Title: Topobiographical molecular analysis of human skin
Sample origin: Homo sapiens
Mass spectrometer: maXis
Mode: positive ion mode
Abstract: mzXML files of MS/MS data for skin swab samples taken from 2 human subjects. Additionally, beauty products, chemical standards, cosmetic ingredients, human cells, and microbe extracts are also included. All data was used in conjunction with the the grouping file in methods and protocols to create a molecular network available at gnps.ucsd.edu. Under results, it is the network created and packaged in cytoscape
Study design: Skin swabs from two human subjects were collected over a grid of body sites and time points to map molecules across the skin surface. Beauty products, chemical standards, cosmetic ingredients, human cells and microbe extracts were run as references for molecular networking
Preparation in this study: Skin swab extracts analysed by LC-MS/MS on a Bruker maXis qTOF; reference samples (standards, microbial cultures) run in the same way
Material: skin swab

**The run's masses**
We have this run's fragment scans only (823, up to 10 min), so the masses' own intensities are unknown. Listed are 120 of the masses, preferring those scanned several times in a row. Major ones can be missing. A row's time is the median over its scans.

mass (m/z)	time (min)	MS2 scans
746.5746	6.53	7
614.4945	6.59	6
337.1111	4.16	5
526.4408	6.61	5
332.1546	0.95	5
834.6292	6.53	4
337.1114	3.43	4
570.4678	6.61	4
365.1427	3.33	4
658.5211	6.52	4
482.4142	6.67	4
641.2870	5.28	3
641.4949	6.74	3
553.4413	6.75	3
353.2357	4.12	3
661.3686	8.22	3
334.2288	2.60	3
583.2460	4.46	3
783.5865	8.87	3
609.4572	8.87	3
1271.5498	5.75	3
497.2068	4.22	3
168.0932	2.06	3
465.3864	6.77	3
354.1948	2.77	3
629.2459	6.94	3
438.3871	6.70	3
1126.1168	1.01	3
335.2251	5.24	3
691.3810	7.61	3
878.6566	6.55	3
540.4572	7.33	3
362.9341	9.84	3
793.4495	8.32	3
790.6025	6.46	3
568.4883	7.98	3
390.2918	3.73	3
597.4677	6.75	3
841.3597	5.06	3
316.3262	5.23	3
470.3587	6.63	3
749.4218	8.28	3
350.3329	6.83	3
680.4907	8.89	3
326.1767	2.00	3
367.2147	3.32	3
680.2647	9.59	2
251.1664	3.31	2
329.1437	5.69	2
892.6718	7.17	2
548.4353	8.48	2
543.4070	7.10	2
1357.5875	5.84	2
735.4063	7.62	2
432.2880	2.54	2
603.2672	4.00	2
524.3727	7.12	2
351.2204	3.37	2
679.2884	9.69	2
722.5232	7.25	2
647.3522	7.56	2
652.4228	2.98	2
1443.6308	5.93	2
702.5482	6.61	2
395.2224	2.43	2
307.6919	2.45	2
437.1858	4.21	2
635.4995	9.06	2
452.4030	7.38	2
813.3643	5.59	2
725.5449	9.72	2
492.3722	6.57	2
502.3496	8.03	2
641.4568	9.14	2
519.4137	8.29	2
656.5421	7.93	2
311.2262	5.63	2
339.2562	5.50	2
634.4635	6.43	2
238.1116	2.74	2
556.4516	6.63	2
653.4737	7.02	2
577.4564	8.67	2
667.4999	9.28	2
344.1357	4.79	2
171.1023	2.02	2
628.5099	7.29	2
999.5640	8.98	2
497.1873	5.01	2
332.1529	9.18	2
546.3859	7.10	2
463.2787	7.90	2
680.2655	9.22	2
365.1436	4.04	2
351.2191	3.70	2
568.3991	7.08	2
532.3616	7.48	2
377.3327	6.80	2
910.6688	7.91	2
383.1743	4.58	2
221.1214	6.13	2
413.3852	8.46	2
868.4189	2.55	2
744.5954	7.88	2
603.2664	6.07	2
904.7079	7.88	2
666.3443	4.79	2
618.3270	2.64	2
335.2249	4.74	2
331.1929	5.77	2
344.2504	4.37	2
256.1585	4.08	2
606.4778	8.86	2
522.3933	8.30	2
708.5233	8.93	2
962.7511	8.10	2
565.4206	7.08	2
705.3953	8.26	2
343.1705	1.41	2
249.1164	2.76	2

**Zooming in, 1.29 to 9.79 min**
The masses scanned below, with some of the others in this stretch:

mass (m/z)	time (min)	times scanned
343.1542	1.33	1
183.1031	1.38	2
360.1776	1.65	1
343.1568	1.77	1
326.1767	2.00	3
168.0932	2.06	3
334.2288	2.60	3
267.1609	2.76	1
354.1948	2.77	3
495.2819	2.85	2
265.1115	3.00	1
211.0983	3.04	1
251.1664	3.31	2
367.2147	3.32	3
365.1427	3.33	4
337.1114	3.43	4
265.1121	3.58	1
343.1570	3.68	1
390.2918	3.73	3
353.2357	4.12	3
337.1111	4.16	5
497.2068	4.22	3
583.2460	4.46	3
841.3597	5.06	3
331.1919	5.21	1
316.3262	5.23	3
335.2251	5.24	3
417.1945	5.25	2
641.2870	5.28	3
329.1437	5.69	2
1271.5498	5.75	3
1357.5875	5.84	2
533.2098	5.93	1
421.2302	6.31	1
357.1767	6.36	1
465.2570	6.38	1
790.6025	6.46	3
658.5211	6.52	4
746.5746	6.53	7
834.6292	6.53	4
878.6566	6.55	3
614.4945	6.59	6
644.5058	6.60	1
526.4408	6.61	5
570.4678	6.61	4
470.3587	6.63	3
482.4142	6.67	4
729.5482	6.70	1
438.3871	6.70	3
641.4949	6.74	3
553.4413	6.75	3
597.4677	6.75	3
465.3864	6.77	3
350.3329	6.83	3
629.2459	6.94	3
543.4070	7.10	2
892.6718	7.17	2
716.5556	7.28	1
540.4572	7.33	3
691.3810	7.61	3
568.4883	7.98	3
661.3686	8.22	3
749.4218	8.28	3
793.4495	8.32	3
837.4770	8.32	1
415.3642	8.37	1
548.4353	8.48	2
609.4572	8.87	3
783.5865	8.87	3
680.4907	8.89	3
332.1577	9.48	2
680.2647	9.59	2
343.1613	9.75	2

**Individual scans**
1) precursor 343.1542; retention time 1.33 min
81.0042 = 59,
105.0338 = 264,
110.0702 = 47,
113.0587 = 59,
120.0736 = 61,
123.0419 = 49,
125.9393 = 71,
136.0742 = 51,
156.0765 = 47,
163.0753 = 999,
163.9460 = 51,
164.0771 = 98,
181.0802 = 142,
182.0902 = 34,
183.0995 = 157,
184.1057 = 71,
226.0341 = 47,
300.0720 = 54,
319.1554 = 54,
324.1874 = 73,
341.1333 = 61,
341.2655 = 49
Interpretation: Tentatively Di(propylene glycol) dibenzoate, CC(COCC(C)OC(=O)c1ccccc1)OC(=O)c1ccccc1 (C20H22O5, [M+H]+). Confidence 0.55. Class: Benzene and substituted derivatives.
Peak formulas, by exact mass: 105.0338: C7H5O+ | 113.0587: C6H9O2+ | 123.0419: C7H7O2+ | 163.0753: C10H11O2+ | 183.0995: C10H15O3+
Possible structures for C20H22O5 [M+H]+ (probability): 0.55 Di(propylene glycol) dibenzoate, CC(COCC(C)OC(=O)c1ccccc1)OC(=O)c1ccccc1 | 0.20 2-(2-benzoyloxypropoxy)propyl benzoate, CC(COC(=O)c1ccccc1)OCC(C)OC(=O)c1ccccc1 | 0.06 3-(3-benzoyloxypropoxy)propyl benzoate, O=C(OCCCOCCCOC(=O)c1ccccc1)c1ccccc1 | 0.06 2-(1-benzoyloxypropan-2-yloxy)propyl benzoate, CC(COC(=O)c1ccccc1)OC(C)COC(=O)c1ccccc1 | 0.13 not listed

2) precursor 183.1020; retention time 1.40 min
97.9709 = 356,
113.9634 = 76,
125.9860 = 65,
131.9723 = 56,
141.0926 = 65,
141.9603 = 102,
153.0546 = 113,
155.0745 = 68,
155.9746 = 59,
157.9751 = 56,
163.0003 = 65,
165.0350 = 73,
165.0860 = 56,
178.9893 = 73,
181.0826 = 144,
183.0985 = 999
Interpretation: Tentative composition C10H15O3+. This scan alone may not settle the call.

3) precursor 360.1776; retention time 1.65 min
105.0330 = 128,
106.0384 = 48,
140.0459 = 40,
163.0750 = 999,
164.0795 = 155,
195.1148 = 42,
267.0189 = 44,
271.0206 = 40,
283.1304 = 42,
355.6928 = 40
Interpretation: Likely Di(propylene glycol) dibenzoate, CC(COCC(C)OC(=O)c1ccccc1)OC(=O)c1ccccc1 or a close isomer (C20H22O5, [M+NH4]+). Confidence 0.81. Class: Benzene and substituted derivatives.
Peak formulas, by exact mass: 105.0330: C7H5O+ | 163.0750: C10H11O2+ | 195.1148: C15H15+ | 283.1304: C18H19O3+ (loss of C2H7NO2)
Possible structures for C20H22O5 [M+NH4]+ (probability): 0.31 Di(propylene glycol) dibenzoate, CC(COCC(C)OC(=O)c1ccccc1)OC(=O)c1ccccc1 | 0.14 2-(2-benzoyloxypropoxy)propyl benzoate, CC(COC(=O)c1ccccc1)OCC(C)OC(=O)c1ccccc1 | 0.06 2-(1-benzoyloxypropan-2-yloxy)propyl benzoate, CC(COC(=O)c1ccccc1)OC(C)COC(=O)c1ccccc1 | 0.04 3-(3-benzoyloxypropoxy)propyl benzoate, O=C(OCCCOCCCOC(=O)c1ccccc1)c1ccccc1 | 0.45 not listed

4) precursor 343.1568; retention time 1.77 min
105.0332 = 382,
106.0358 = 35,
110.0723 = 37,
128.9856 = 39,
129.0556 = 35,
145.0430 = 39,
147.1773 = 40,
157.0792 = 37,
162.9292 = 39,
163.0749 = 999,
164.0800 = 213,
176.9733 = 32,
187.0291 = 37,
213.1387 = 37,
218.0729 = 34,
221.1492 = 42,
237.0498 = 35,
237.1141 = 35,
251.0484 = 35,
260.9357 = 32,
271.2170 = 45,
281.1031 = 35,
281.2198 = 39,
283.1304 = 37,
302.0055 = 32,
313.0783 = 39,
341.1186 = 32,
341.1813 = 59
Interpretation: Tentatively Di(propylene glycol) dibenzoate, CC(COCC(C)OC(=O)c1ccccc1)OC(=O)c1ccccc1 (C20H22O5, [M+H]+). This scan alone may not settle the call. Confidence 0.51.
Peak formulas, by exact mass: 105.0332: C7H5O+ | 163.0749: C10H11O2+
Possible structures for C20H22O5 [M+H]+ (probability): 0.51 Di(propylene glycol) dibenzoate, CC(COCC(C)OC(=O)c1ccccc1)OC(=O)c1ccccc1 | 0.16 2-(2-benzoyloxypropoxy)propyl benzoate, CC(COC(=O)c1ccccc1)OCC(C)OC(=O)c1ccccc1 | 0.05 3-(3-benzoyloxypropoxy)propyl benzoate, O=C(OCCCOCCCOC(=O)c1ccccc1)c1ccccc1 | 0.05 2-(1-benzoyloxypropan-2-yloxy)propyl benzoate, CC(COC(=O)c1ccccc1)OC(C)COC(=O)c1ccccc1 | 0.23 not listed

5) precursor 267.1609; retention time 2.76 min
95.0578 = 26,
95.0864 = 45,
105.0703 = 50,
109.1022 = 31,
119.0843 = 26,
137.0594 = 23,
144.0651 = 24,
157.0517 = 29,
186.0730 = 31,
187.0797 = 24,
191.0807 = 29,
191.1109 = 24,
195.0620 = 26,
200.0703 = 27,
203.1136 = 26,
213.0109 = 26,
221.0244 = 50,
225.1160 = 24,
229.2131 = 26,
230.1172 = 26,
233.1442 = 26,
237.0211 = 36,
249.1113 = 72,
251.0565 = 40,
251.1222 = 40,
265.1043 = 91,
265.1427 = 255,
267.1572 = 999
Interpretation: Tentative composition C15H23O4+. This scan alone may not settle the call.

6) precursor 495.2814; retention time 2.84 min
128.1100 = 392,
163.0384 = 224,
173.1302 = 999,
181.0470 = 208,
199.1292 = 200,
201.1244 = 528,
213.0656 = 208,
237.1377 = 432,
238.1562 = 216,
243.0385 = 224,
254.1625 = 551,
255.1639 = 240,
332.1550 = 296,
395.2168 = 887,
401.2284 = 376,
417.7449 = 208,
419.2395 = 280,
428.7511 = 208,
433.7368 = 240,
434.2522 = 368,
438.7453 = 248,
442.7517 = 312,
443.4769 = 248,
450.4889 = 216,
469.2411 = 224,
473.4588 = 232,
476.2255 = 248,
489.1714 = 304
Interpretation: Tentative composition C24H39N4O7+. This ion alone may not settle the call. Confidence 0.56.
Peak formulas, by exact mass: 163.0384: C9H7O3+ | 173.1302: C13H17+ | 213.0656: C12H9N2O2+ | 237.1377: C16H17N2+ | 243.0385: C12H7N2O4+ | 254.1625: C16H20N3+ | 395.2168: C20H31N2O6+ | 401.2284: C19H33N2O7+ (loss of C5H6N2)

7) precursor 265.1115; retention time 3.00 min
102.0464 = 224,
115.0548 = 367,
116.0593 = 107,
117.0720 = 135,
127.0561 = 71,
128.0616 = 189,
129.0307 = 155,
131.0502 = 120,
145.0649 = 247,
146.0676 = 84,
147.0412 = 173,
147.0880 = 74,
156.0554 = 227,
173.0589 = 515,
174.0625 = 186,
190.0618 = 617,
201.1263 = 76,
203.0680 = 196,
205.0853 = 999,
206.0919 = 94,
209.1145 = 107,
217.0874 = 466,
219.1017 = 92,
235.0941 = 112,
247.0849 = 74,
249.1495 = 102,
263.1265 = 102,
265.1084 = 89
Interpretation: Reads as metal adduct ion. Confidence 0.55.

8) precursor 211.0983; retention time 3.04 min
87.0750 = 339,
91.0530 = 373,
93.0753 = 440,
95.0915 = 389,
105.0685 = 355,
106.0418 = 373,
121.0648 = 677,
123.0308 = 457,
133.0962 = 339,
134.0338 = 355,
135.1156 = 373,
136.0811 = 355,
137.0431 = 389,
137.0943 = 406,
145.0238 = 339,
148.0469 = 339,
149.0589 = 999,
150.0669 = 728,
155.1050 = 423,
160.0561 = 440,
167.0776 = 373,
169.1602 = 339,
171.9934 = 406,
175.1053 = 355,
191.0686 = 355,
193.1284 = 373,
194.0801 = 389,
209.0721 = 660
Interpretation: Tentative composition C11H15O4+. This scan alone may not settle the call.

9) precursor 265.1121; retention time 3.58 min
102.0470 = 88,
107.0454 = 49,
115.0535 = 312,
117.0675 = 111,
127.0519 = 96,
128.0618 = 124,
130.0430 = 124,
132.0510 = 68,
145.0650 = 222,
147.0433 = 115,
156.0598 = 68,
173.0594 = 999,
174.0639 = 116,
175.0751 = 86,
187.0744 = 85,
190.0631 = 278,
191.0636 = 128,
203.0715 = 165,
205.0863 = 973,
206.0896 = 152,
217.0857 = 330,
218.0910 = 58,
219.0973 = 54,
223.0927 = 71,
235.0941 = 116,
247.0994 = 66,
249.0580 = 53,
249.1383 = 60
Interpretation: Reads as metal adduct ion. Confidence 0.55.

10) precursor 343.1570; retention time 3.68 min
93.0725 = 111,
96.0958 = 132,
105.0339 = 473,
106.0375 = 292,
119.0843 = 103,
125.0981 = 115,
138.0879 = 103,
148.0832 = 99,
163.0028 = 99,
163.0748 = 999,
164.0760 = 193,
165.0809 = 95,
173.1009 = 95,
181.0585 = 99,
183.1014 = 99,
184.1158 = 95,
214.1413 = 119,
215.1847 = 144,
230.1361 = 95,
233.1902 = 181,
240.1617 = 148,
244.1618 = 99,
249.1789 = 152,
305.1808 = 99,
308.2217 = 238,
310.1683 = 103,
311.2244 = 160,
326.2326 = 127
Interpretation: Tentative composition C20H23O5+. This scan alone may not settle the call. Much of the strong signal is not assigned to this ion.

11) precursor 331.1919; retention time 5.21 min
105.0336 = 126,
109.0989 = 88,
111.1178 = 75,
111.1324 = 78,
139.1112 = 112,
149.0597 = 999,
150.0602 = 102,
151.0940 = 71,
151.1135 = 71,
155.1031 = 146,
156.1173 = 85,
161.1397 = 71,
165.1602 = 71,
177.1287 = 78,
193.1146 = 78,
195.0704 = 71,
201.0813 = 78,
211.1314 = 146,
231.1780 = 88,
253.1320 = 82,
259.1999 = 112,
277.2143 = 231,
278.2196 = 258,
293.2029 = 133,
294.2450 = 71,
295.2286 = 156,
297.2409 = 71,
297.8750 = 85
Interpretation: Tentative composition C20H27O4+. This scan alone may not settle the call. Confidence 0.71.
Peak formulas, by exact mass: 105.0336: C7H5O+ | 109.0989: C8H13+ | 111.1178: C8H15+ | 139.1112: C9H15O+ | 149.0597: C9H9O2+ | 151.0940: C6H15O4+ | 211.1314: C12H19O3+

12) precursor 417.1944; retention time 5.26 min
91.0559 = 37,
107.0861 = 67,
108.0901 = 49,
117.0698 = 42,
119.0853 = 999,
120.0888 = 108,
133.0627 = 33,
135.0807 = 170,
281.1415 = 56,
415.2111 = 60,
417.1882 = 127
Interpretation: Tentative composition C23H29O7+. This scan alone may not settle the call. Confidence 0.73.
Peak formulas, by exact mass: 107.0861: C8H11+ | 117.0698: C9H9+ | 119.0853: C9H11+ | 135.0807: C9H11O+ | 417.1882: C23H29O7+ precursor

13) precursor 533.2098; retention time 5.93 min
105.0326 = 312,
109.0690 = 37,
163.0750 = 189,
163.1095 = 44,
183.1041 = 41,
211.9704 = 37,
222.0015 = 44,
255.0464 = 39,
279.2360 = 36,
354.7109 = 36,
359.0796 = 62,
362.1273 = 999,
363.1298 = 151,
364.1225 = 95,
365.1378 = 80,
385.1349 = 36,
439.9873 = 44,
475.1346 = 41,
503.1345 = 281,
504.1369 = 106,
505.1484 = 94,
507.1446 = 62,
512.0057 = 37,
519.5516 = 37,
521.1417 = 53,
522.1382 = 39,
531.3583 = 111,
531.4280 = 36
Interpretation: [M+H]+ of C26H25FN8O4, probably C#CCN(Cc1cc2c(=O)[nH]c(C)nc2cc1C)c1ccc(C(=O)NC(CCc2nn[nH]n2)C(=O)O)c(F)c1. Confidence 0.76. Class: Benzene and substituted derivatives.
Peak formulas, by exact mass: 183.1041: C8H12FN4+
Possible structures for C26H25FN8O4 [M+H]+ (probability): 0.76 C#CCN(Cc1cc2c(=O)[nH]c(C)nc2cc1C)c1ccc(C(=O)NC(CCc2nn[nH]n2)C(=O)O)c(F)c1 | 0.24 not listed

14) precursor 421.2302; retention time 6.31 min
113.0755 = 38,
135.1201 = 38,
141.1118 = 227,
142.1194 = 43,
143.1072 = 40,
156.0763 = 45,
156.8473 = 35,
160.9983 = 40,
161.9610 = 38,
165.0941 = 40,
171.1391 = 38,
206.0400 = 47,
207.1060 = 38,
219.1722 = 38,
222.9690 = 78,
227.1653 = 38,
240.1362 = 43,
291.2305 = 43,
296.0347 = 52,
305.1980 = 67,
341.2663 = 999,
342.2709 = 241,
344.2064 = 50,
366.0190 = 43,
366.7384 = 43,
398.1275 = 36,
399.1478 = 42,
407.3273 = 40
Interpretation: Tentatively Tri(butoxyethyl)phosphate, CCCCOCCOP(=O)(OCCOCCCC)OCCOCCCC (C18H39O7P, [M+Na]+). This scan alone may not settle the call. Confidence 0.57.
Peak formulas, by exact mass: 341.2663: C18H38NaO4+ (loss of HPO3)
Possible structures for C18H39O7P [M+Na]+ (probability): 0.57 Tri(butoxyethyl)phosphate, CCCCOCCOP(=O)(OCCOCCCC)OCCOCCCC | 0.43 not listed

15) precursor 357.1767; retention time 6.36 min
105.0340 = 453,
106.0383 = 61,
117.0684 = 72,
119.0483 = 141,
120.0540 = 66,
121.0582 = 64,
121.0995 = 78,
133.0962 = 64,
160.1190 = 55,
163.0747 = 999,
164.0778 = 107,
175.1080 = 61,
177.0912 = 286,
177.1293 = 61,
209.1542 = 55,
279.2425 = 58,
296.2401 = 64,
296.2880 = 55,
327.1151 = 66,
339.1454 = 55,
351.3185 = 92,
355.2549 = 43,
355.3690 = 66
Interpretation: Tentative composition C20H25N2O4+. This scan alone may not settle the call. Confidence 0.60.
Peak formulas, by exact mass: 105.0340: C7H5O+ | 117.0684: C9H9+ | 119.0483: C8H7O+ | 121.0582: C3H9N2O3+ | 121.0995: C9H13+ | 133.0962: C5H13N2O2+ | 163.0747: C10H11O2+ | 175.1080: C7H15N2O3+ | 177.0912: C11H13O2+ | 209.1542: C13H21O2+

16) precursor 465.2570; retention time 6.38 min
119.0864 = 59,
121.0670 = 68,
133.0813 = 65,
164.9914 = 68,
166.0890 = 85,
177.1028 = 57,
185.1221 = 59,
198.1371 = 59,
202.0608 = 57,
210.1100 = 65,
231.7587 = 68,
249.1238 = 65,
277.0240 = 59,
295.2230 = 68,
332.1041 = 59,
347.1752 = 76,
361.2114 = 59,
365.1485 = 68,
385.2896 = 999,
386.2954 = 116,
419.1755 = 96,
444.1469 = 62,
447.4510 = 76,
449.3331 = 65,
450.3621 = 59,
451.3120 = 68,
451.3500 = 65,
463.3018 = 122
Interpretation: [M+Na]+ of C20H43O8P; a weak lead is CCCCCCCCCCCCOCCOCCOCCOCCOP(=O)(O)O or something close to it. This ion alone may not settle the call. Confidence 0.59.
Peak formulas, by exact mass: 119.0864: C9H11+ | 164.9914: C2H7NaO5P+ | 385.2896: C20H42NaO5+ (loss of HPO3)

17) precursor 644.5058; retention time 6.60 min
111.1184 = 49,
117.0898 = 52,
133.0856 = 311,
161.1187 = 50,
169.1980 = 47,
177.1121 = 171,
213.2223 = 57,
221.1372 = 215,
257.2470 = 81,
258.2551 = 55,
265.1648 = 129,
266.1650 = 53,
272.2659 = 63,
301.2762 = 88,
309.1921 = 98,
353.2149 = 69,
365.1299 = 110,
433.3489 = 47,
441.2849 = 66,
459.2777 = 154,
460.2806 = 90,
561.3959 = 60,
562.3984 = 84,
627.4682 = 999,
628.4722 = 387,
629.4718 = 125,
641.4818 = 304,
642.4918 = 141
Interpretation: Tentative composition C36H70NO8+. This spectrum alone may not be enough to confirm it.

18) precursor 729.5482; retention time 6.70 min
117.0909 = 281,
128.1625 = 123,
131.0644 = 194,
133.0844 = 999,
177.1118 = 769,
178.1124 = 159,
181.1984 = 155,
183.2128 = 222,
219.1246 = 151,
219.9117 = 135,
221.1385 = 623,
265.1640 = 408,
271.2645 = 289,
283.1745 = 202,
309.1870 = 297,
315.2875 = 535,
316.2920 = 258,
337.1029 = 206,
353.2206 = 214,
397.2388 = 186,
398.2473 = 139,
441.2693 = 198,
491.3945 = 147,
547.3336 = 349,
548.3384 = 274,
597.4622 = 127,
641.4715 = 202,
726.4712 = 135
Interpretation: Tentative composition C36H77N2O12+. This ion alone may not settle the call. Confidence 0.61.
Peak formulas, by exact mass: 117.0909: C6H13O2+ | 133.0844: C6H13O3+ | 177.1118: C8H17O4+ | 221.1385: C10H21O5+ | 265.1640: C12H25O6+ | 271.2645: C17H35O2+ | 283.1745: C12H27O7+ | 309.1870: C14H29O7+ | 315.2875: C19H39O3+ | 441.2693: C20H41O10+ | 491.3945: C27H55O7+ | 641.4715: C35H65N2O8+

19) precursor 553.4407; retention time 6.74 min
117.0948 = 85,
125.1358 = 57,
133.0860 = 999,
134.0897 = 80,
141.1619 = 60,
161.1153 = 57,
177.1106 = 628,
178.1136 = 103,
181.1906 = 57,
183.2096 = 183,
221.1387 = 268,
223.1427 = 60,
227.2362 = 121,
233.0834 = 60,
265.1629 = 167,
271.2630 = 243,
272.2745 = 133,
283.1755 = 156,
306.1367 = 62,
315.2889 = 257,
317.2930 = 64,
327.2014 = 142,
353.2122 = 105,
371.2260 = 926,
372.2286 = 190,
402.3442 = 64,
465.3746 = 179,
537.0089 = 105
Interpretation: Tentative composition C28H61N2O8+. This ion alone may not settle the call. Confidence 0.51.
Peak formulas, by exact mass: 141.1619: C10H21+ | 161.1153: C8H17O3+ | 183.2096: C13H27+ | 227.2362: C15H31O+ | 265.1629: C12H25O6+ | 271.2630: C17H35O2+ | 315.2889: C19H39O3+ | 327.2014: C14H31O8+ | 353.2122: C16H33O8+ | 465.3746: C25H53O7+ (loss of C3H8N2O)

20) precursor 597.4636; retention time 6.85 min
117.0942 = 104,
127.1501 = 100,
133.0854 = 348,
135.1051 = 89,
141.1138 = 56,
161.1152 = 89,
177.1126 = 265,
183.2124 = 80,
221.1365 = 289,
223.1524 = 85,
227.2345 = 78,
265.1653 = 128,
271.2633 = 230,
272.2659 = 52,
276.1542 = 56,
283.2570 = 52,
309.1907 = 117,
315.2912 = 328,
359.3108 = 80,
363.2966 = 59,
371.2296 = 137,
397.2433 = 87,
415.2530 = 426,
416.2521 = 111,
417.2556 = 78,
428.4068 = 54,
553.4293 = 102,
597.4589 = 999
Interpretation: Likely formula C31H64O10 ([M+H]+, ion C31H65O10+). Confidence 0.84. Class: Organooxygen compounds.
Peak formulas, by exact mass: 133.0854: C6H13O3+ | 161.1152: C8H17O3+ | 177.1126: C8H17O4+ | 221.1365: C10H21O5+ | 223.1524: C10H23O5+ | 227.2345: C15H31O+ | 265.1653: C12H25O6+ | 271.2633: C17H35O2+ | 309.1907: C14H29O7+ | 315.2912: C19H39O3+ | 359.3108: C21H43O4+ | 371.2296: C16H35O9+ | 397.2433: C18H37O9+ | 415.2530: C18H39O10+ | 553.4293: C29H61O9+ (loss of C2H4O) | 597.4589: C31H65O10+ precursor
Possible structures for C31H64O10 [M+H]+ (probability): 0.17 CCCCCCCCCCCCCOCCOCCOCCOCCOCCOCCOCCOCCOCCO | 0.05 CC(C)CCCCCCCCCCOCCOCCOCCOCCOCCOCCOCCOCCOCCO | 0.03 CCCCCCCCCCC(C)COCCOCCOCCOCCOCCOCCOCCOCCOCCO | 0.75 not listed

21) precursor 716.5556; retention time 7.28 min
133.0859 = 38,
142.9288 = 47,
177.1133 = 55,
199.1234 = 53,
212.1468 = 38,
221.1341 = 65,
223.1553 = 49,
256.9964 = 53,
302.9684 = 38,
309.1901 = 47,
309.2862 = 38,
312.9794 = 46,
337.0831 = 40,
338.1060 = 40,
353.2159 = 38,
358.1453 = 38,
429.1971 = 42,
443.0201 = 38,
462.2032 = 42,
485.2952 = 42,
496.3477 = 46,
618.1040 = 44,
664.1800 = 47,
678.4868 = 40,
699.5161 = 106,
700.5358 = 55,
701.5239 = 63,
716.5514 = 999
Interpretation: Tentative composition C36H78NO12+. This scan alone may not settle the call.

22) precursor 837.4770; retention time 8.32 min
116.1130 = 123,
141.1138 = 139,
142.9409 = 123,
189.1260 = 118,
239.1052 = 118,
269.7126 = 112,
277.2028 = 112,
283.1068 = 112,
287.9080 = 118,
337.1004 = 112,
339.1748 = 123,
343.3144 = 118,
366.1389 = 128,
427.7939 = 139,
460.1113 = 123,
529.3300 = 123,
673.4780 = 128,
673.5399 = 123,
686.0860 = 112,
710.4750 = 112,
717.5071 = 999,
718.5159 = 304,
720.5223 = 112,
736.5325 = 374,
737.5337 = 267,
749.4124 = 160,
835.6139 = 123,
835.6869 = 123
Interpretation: Tentative composition C45H71O14+. What was isolated is the M+2 isotope of that ion.

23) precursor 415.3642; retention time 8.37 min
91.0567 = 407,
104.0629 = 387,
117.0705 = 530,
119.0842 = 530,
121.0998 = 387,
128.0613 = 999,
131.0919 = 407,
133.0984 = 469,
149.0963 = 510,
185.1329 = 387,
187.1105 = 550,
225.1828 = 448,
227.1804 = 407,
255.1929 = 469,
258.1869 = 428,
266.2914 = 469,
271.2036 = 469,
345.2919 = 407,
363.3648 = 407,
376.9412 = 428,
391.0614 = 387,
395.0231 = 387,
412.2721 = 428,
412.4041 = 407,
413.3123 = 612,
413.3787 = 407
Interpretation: Tentative composition C24H48NO4+. What was isolated is the M+1 isotope of that ion.

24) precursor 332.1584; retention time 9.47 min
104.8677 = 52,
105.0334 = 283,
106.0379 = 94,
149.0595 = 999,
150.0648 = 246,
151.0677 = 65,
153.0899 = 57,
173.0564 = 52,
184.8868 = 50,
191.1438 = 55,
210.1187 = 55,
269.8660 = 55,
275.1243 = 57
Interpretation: Likely formula C16H23ClO4 ([M+NH4]+, ion C16H27ClNO4+). This scan alone may not settle the call. Confidence 0.81.
Peak formulas, by exact mass: 105.0334: C7H5O+ | 149.0595: C9H9O2+ | 153.0899: C9H13O2+ | 191.1438: C13H19O+
Possible structures for C16H23ClO4 [M+NH4]+ (probability): 0.17 O=C(OCCOCCOCCCCCCl)c1ccccc1 (in silico) | 0.83 not listed

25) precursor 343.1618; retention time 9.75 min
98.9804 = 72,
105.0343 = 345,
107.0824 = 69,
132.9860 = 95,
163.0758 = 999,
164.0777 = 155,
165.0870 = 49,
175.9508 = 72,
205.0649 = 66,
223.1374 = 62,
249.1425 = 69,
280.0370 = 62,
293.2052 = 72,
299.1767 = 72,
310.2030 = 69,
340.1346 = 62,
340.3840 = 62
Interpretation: Tentative composition C19H23N2O4+. This scan alone may not settle the call. Confidence 0.61.
Peak formulas, by exact mass: 105.0343: C7H5O+ | 107.0824: C3H11N2O2+ | 163.0758: C10H11O2+ | 165.0870: C5H13N2O4+ | 299.1767: C18H23N2O2+ (loss of CO2)

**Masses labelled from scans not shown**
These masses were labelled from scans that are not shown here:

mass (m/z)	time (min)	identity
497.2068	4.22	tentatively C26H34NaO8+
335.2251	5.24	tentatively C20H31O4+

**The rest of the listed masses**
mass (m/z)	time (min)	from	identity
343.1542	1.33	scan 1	tentatively Di(propylene glycol) dibenzoate, C20H22O5 [M+H]+, usually a lab contaminant
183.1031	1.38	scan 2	tentatively C10H15O3+
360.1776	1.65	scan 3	likely Di(propylene glycol) dibenzoate or an isomer, C20H22O5 [M+NH4]+, usually a lab contaminant
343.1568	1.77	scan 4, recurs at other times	tentatively Di(propylene glycol) dibenzoate, C20H22O5 [M+H]+, usually a lab contaminant (perhaps background, or a peak's tail)
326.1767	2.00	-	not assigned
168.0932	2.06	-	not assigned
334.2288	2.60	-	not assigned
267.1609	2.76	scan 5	tentatively C15H23O4+
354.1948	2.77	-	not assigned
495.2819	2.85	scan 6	tentatively C24H39N4O7+
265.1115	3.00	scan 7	probably a metal adduct ion
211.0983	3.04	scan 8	tentatively C11H15O4+
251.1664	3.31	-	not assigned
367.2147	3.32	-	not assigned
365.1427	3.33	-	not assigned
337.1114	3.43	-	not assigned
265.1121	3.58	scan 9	probably a metal adduct ion
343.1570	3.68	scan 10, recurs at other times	tentatively C20H23O5+ (the spectrum may be mixed) (perhaps background, or a peak's tail)
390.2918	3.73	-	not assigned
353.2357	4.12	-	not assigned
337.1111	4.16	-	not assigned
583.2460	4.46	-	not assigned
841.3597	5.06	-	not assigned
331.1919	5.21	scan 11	tentatively C20H27O4+
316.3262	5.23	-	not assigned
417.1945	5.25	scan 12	tentatively C23H29O7+
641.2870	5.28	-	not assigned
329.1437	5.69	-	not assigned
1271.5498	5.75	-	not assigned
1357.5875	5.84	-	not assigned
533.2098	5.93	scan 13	likely C#CCN(Cc1cc2c(=O)[nH]c(C)nc2cc1C)c1ccc(C(=O)NC(CCc2nn[nH]n2)C(=O)O)c(F)c1, C26H25FN8O4 [M+H]+
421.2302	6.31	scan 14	tentatively Tri(butoxyethyl)phosphate, C18H39O7P [M+Na]+, usually a lab contaminant
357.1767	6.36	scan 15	tentatively C20H25N2O4+
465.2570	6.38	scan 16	tentatively CCCCCCCCCCCCOCCOCCOCCOCCOP(=O)(O)O or an isomer, C20H43O8P [M+Na]+, usually a lab contaminant
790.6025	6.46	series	probably an ethoxylated polymer, in a series 44.026 Da apart in neutral mass
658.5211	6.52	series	probably an ethoxylated polymer, in a series 44.026 Da apart in neutral mass
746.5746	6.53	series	probably an ethoxylated polymer, in a series 44.026 Da apart in neutral mass
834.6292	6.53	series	probably an ethoxylated polymer, in a series 44.026 Da apart in neutral mass
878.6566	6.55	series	probably an ethoxylated polymer, in a series 44.026 Da apart in neutral mass
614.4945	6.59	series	probably an ethoxylated polymer, in a series 44.026 Da apart in neutral mass
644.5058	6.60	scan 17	tentatively C36H70NO8+, in a PEG-type series, so probably a contaminant
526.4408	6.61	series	probably an ethoxylated polymer, in a series 44.026 Da apart in neutral mass
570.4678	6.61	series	probably an ethoxylated polymer, in a series 44.026 Da apart in neutral mass
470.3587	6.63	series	probably an ethoxylated polymer, in a series 44.026 Da apart in neutral mass
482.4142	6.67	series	probably an ethoxylated polymer, in a series 44.026 Da apart in neutral mass
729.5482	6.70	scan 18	tentatively C36H77N2O12+
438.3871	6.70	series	probably an ethoxylated polymer, in a series 44.026 Da apart in neutral mass
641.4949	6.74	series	probably an ethoxylated polymer, in a series 44.026 Da apart in neutral mass
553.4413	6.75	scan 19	tentatively C28H61N2O8+
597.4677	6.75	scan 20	probably C31H64O10 [M+H]+, in a PEG-type series, so probably a contaminant
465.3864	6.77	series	probably an ethoxylated polymer, in a series 44.026 Da apart in neutral mass
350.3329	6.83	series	probably an ethoxylated polymer, in a series 44.026 Da apart in neutral mass
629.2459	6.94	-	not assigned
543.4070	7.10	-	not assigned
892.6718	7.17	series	probably an ethoxylated polymer, in a series 44.026 Da apart in neutral mass
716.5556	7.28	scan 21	tentatively C36H78NO12+
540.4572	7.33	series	probably an ethoxylated polymer, in a series 44.026 Da apart in neutral mass
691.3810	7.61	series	probably an ethoxylated polymer, in a series 44.026 Da apart in neutral mass
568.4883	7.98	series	probably an ethoxylated polymer, in a series 44.026 Da apart in neutral mass
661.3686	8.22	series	probably an ethoxylated polymer, in a series 44.026 Da apart in neutral mass
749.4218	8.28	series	probably an ethoxylated polymer, in a series 44.026 Da apart in neutral mass
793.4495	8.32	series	probably an ethoxylated polymer, in a series 44.026 Da apart in neutral mass
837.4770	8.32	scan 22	perhaps an isotope peak of C45H71O14+, in a PEG-type series, so probably a contaminant
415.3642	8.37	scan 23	perhaps an isotope peak of C24H48NO4+
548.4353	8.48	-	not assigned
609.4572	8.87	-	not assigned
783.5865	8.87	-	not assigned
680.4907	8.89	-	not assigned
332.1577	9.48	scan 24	probably C16H23ClO4 [M+NH4]+
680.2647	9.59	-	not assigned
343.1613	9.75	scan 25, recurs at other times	tentatively C19H23N2O4+ (perhaps background, or a peak's tail)